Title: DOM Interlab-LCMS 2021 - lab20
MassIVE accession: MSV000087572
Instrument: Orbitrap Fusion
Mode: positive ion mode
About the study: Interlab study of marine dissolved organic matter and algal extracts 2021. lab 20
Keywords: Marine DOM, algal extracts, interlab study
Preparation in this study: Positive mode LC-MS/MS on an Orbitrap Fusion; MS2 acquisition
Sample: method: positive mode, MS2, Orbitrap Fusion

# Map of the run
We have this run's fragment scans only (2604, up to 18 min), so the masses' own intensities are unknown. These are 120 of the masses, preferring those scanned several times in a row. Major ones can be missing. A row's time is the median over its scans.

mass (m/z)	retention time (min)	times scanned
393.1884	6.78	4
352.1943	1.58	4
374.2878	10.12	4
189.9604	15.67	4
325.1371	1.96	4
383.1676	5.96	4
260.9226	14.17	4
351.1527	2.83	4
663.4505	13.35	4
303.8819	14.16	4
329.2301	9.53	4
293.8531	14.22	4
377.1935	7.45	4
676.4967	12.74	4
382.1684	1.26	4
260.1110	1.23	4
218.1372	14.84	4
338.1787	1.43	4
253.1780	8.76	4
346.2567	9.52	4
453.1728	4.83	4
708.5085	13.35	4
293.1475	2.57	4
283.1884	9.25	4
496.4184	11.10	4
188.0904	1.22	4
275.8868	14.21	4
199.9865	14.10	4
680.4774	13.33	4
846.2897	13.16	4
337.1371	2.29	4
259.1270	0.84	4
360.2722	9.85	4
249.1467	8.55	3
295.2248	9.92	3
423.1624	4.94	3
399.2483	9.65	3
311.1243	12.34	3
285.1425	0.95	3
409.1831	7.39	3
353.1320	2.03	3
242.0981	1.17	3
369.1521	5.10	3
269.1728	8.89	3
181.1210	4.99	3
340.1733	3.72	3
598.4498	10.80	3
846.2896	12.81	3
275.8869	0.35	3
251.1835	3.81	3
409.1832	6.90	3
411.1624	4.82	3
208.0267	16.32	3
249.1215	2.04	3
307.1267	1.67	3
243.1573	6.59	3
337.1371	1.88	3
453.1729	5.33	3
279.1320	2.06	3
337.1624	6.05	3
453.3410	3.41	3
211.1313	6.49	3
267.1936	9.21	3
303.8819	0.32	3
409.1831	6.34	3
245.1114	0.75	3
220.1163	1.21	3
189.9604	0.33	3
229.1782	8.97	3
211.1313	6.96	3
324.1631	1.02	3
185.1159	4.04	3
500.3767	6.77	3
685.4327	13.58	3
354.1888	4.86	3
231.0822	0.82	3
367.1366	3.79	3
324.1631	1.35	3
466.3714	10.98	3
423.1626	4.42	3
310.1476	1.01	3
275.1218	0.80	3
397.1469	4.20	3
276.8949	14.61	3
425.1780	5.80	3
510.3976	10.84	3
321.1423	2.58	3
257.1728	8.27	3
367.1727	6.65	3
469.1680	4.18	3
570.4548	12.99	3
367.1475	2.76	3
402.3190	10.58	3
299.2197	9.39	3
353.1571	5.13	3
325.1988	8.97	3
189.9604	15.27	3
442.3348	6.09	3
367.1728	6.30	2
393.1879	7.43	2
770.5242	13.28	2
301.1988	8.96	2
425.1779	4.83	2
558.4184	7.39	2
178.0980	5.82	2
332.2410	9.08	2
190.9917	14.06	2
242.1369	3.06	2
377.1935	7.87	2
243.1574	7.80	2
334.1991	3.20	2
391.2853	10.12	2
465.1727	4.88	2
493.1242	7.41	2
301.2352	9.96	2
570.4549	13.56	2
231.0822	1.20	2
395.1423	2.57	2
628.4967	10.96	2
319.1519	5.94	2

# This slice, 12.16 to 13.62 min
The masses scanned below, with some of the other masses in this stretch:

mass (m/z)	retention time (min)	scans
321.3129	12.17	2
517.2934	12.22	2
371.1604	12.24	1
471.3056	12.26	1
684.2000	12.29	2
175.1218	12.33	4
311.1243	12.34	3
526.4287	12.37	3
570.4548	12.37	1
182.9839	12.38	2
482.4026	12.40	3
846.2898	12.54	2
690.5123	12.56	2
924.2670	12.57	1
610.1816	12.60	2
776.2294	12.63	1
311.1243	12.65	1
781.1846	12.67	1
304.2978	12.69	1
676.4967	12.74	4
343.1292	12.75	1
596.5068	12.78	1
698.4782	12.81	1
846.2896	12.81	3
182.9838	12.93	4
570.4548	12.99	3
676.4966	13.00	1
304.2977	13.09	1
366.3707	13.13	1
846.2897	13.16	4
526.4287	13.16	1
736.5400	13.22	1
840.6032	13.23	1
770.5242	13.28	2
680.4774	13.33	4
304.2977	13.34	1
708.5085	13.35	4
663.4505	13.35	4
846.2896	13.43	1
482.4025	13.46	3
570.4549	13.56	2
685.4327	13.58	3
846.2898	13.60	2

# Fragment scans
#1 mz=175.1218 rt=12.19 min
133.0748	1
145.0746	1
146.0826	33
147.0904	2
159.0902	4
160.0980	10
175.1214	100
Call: Likely formula C11H14N2 ([M+H]+, ion C11H15N2+). (p = 0.91).
Fragment ions:
  175.1214 C11H15N2+ precursor
  160.0980 C10H12N2+•
  159.0902 C10H11N2+
  147.0904 C9H11N2+
  146.0826 C9H10N2+•
Structure candidates, most likely first:
  6-methyl-2-propyl-1H-benzimidazole, CCCc1nc2ccc(C)cc2[nH]1 as [M+H]+ (0.19)
  1-ethyl-2,3-dimethylbenzimidazol-3-ium, CCn1c(C)[n+](C)c2ccccc21 as [M]+ (0.03)
  other (0.78)

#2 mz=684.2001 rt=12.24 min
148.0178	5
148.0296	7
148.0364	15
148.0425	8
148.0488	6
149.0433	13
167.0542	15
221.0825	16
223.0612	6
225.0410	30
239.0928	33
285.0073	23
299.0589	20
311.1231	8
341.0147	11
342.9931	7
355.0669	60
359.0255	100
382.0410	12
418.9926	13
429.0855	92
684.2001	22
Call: Reads as siloxane background ion. (p = 0.95)

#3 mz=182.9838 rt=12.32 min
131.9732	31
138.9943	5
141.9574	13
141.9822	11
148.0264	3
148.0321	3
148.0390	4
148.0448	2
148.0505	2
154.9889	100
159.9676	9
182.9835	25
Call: Reads as inorganic or metal-containing ion. (p = 0.80)

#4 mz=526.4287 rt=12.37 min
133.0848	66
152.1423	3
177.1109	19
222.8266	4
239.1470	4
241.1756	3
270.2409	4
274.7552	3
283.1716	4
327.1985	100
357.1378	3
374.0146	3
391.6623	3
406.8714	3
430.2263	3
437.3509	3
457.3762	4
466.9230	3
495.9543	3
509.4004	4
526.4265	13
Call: Likely formula C27H56O8 ([M+NH4]+, ion C27H60NO8+). (p = 0.87). Class: Organooxygen compounds.
Fragment ions:
  526.4265 C27H60NO8+ precursor
  509.4004 C27H57O8+
  327.1985 C14H31O8+
  270.2409 C16H32NO2+

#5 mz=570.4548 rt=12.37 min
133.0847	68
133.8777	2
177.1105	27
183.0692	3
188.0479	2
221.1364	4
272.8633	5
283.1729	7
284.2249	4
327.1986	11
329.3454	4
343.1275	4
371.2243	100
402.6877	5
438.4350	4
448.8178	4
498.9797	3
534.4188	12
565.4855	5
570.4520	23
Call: Likely formula C29H60O9 ([M+NH4]+, ion C29H64NO9+). (p = 0.91).
Fragment ions:
  570.4520 C29H64NO9+ precursor
  371.2243 C16H35O9+
  327.1986 C14H31O8+
  283.1729 C12H27O7+
  221.1364 C10H21O5+
  177.1105 C8H17O4+
  133.0847 C6H13O3+
Structure candidates for C29H60O9 [M+NH4]+, most likely first:
  CCCCCCCCCCCC(C)OCCOCCOCCOCCOCCOCCOCCOCCO (0.23)
  CCCCCCCCCCCCCOCCOCCOCCOCCOCCOCCOCCOCCO (0.06)
  CCCCCCC(CCCCCC)OCCOCCOCCOCCOCCOCCOCCOCCO (in silico) (0.03)
  other (0.68)

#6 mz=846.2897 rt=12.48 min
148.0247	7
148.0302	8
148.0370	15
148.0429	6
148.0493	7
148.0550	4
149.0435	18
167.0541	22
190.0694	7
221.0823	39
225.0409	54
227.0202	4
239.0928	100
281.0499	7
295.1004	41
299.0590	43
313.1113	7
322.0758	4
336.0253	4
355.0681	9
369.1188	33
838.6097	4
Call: Reads as siloxane background ion. (p = 0.95)

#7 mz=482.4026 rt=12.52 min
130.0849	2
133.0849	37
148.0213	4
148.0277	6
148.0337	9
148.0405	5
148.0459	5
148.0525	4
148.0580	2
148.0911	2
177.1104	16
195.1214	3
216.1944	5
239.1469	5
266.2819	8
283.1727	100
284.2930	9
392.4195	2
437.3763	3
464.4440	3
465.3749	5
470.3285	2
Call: Likely formula C25H52O7 ([M+NH4]+, ion C25H56NO7+). (p = 0.88). Class: Organooxygen compounds.
Fragment ions:
  465.3749 C25H53O7+
  283.1727 C12H27O7+
  239.1469 C10H23O6+
  216.1944 C12H26NO2+
Structure candidates for C25H52O7 [M+NH4]+, most likely first:
  CCCCCCCCCCCCCOCCOCCOCCOCCOCCOCCO (0.19)
  CCCCCCCCCCCC(C)OCCOCCOCCOCCOCCOCCO (in silico) (0.10)
  other (0.71)

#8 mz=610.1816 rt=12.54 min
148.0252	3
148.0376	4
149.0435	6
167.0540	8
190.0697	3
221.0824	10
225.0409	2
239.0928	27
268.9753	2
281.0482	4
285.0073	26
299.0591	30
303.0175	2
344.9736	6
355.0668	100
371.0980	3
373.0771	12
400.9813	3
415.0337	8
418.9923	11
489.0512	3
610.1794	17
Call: Reads as siloxane background ion. (p = 0.95)

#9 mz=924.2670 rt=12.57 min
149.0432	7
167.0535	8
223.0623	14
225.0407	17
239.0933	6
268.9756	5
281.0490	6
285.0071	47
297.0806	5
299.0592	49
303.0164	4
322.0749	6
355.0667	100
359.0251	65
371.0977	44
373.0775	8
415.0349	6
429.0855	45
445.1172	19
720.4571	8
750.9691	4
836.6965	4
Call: Reads as siloxane background ion. (p = 0.95)

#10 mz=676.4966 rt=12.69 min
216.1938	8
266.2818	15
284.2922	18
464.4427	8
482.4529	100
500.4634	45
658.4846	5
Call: Likely formula C36H69NO10 ([M+H]+, ion C36H70NO10+). (p = 0.95).
Fragment ions:
  658.4846 C36H68NO9+
  500.4634 C30H62NO4+
  482.4529 C30H60NO3+
  464.4427 C30H58NO2+
  284.2922 C18H38NO+
  266.2818 C18H36N+
  216.1938 C12H26NO2+
Structure candidates for C36H69NO10 [M+H]+, most likely first:
  CCCCCCCCCCCCCCCC(O)C(COC1OC(C(=O)O)C(O)C(O)C1O)NC(=O)C(O)CCCCCCCCCC (in silico) (0.19)
  other (0.81)

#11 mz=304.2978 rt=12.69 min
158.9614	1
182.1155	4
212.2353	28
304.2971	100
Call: Composition C21H38N+; not identified further. (p = 1.00). Class: Benzene and substituted derivatives.
Fragment ions:
  304.2971 C21H38N+ precursor
  212.2353 C14H30N+

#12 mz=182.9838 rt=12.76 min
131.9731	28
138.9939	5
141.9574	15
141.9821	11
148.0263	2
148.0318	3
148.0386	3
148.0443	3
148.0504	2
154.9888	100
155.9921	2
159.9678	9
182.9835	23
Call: Reads as inorganic or metal-containing ion. A better scan would help confirm this. (p = 0.78)

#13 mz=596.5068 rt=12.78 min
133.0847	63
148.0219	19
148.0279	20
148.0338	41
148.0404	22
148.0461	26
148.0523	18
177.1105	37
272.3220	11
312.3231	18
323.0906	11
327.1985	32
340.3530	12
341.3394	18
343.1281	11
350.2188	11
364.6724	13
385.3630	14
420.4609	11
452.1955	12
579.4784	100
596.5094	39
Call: Neutral losses: NH3 to 579.4784. Low-mass fragments fit 133.0847 C6H13O3+. Often a marker: 133.0847 (polyethylene glycol unit); isomers are possible.

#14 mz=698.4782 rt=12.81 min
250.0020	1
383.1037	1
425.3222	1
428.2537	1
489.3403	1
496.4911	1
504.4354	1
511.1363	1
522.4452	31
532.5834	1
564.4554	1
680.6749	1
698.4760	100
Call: Comes out with scan 10, and together they fit one molecule, C36H69NO10, as [M+H]+ there and [M+Na]+ here. The ion is then C36H69NNaO10+.
Fragment ions:
  698.4760 C36H69NNaO10+ precursor
  522.4452 C30H61NNaO4+

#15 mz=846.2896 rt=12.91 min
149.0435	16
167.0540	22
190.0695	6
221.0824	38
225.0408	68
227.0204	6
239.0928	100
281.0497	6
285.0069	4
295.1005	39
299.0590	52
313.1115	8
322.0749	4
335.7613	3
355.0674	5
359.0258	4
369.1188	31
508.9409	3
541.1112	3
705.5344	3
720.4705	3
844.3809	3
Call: Reads as siloxane background ion. (p = 0.95)

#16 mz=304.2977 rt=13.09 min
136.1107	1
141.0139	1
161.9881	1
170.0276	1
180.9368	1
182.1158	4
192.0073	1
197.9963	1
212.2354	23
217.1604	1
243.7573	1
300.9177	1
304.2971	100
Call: Composition C21H38N+; not identified further. (p = 0.98). Class: Benzene and substituted derivatives.
Fragment ions:
  304.2971 C21H38N+ precursor
  212.2354 C14H30N+

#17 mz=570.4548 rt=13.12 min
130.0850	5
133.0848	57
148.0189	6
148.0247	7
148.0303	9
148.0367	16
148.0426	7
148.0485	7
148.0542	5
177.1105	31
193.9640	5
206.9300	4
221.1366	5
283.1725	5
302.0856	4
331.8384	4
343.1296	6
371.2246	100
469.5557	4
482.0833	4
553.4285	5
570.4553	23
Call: Likely formula C29H60O9 ([M+NH4]+, ion C29H64NO9+). A better scan would help confirm this. (p = 0.76).
Fragment ions:
  570.4553 C29H64NO9+ precursor
  371.2246 C16H35O9+
  283.1725 C12H27O7+
  221.1366 C10H21O5+
  177.1105 C8H17O4+
  133.0848 C6H13O3+
Structure candidates for C29H60O9 [M+NH4]+, most likely first:
  CCCCCCCCCCCC(C)OCCOCCOCCOCCOCCOCCOCCOCCO (0.17)
  CCCCCCCCCCCCCOCCOCCOCCOCCOCCOCCOCCOCCO (0.05)
  other (0.78)

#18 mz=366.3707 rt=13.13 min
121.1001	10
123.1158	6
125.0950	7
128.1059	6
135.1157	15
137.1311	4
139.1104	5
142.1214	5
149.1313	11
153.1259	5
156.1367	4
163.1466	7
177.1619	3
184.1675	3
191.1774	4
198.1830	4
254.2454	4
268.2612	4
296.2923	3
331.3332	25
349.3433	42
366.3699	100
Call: Probably FA 24:1 amide, C24H47NO, as [M+H]+. (p = 0.83).
Fragment ions:
  366.3699 C24H48NO+ precursor
  349.3433 C24H45O+
  331.3332 C24H43+
  296.2923 C19H38NO+
  268.2612 C17H34NO+
  254.2454 C16H32NO+
  198.1830 C12H24NO+
  191.1774 C14H23+
  184.1675 C11H22NO+
  177.1619 C13H21+
  163.1466 C12H19+
  156.1367 C9H18NO+
  153.1259 C10H17O+
  149.1313 C11H17+
  142.1214 C8H16NO+
  139.1104 C9H15O+
  137.1311 C10H17+
  135.1157 C10H15+
  128.1059 C7H14NO+
  125.0950 C8H13O+
  123.1158 C9H15+
  121.1001 C9H13+

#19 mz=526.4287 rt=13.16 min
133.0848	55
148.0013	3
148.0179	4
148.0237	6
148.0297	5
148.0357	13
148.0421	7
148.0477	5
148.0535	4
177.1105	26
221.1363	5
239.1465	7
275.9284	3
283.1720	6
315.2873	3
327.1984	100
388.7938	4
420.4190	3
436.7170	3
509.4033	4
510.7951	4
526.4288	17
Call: Likely formula C27H56O8 ([M+NH4]+, ion C27H60NO8+). (p = 0.82). Class: Organooxygen compounds. A better scan would help confirm this.
Fragment ions:
  526.4288 C27H60NO8+ precursor
  327.1984 C14H31O8+
  283.1720 C12H27O7+
  239.1465 C10H23O6+

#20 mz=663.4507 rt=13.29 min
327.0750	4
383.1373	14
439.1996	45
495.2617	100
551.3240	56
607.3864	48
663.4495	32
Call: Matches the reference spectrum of Tris(2,4-di-tert-butylphenyl)phosphate. Formula C42H63O4P, ion [M+H]+, structure C(C)(C)(C)c1cc(C(C)(C)C)ccc1OP(=O)(Oc1ccc(C(C)(C)C)cc1C(C)(C)C)Oc1ccc(C(C)(C)C)cc1C(C)(C)C. Class: Organic acids and derivatives / Organic phosphoric acids and derivatives.
Fragment ions:
  663.4495 C42H64O4P+ precursor
  607.3864 C38H56O4P+
  551.3240 C34H48O4P+
  495.2617 C30H40O4P+
  439.1996 C26H32O4P+
  383.1373 C22H24O4P+

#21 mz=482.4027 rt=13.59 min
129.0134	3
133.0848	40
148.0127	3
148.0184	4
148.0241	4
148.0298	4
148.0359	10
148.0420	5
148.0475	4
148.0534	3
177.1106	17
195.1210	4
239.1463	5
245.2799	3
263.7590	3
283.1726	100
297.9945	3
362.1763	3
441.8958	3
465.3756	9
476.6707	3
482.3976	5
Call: Likely formula C25H52O7 ([M+NH4]+, ion C25H56NO7+). (p = 0.89). Class: Organooxygen compounds.
Fragment ions:
  482.3976 C25H56NO7+ precursor
  465.3756 C25H53O7+
  283.1726 C12H27O7+
  239.1463 C10H23O6+
Structure candidates for C25H52O7 [M+NH4]+, most likely first:
  CCCCCCCCCCCCCOCCOCCOCCOCCOCCOCCO (0.19)
  CCCCCCCCCCCC(C)OCCOCCOCCOCCOCCOCCO (in silico) (0.10)
  other (0.71)

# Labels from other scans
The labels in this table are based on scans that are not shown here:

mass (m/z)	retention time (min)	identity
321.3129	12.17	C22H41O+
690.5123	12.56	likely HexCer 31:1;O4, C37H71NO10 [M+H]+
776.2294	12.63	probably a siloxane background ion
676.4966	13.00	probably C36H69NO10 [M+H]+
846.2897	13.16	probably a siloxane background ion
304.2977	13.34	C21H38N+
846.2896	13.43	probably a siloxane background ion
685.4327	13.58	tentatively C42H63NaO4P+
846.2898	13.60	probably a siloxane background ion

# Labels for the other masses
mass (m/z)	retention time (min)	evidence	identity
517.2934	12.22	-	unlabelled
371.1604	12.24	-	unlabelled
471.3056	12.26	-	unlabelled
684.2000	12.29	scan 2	probably a siloxane background ion
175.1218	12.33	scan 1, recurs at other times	probably C11H14N2 [M+H]+ (perhaps background, or a peak's tail)
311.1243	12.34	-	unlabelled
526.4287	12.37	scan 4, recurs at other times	probably C27H56O8 [M+NH4]+ (perhaps background, or a peak's tail)
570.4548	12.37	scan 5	probably C29H60O9 [M+NH4]+
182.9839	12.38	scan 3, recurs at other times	probably an inorganic or metal-containing ion (perhaps background, or a peak's tail)
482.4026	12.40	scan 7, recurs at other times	probably C25H52O7 [M+NH4]+ (perhaps background, or a peak's tail)
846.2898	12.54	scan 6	probably a siloxane background ion
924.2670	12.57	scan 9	probably a siloxane background ion
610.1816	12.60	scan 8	probably a siloxane background ion
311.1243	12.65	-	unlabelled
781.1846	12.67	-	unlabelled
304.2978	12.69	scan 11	C21H38N+
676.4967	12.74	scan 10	probably C36H69NO10 [M+H]+
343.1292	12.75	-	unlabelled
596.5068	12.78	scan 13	unlabelled
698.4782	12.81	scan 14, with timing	probably [M+Na]+ of the molecule that gives 676.4967 (C36H69NO10)
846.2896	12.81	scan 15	probably a siloxane background ion
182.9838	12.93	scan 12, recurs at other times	probably an inorganic or metal-containing ion (perhaps background, or a peak's tail)
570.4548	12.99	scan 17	probably C29H60O9 [M+NH4]+
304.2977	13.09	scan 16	C21H38N+
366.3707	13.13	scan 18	likely FA 24:1 amide, C24H47NO [M+H]+, usually a lab contaminant
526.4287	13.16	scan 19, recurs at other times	probably C27H56O8 [M+NH4]+ (perhaps background, or a peak's tail)
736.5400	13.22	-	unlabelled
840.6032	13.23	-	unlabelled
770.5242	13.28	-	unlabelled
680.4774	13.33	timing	probably [M+NH4]+ of the molecule that gives 663.4505 (putatively Tris(2,4-di-tert-butylphenyl)phosphate), usually a lab contaminant
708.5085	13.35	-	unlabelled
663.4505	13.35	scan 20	putatively Tris(2,4-di-tert-butylphenyl)phosphate, C42H63O4P [M+H]+, usually a lab contaminant
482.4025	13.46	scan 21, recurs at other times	probably C25H52O7 [M+NH4]+ (perhaps background, or a peak's tail)
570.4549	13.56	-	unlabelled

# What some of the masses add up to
- At 12.74 min, 2 masses probably come from one molecule, C36H69NO10: 676.4967 [M+H]+ and 698.4782 [M+Na]+.
- At 13.35 min, 2 masses probably come from one molecule, putatively Tris(2,4-di-tert-butylphenyl)phosphate (C42H63O4P), usually a lab contaminant: 663.4505 [M+H]+ and 680.4774 [M+NH4]+.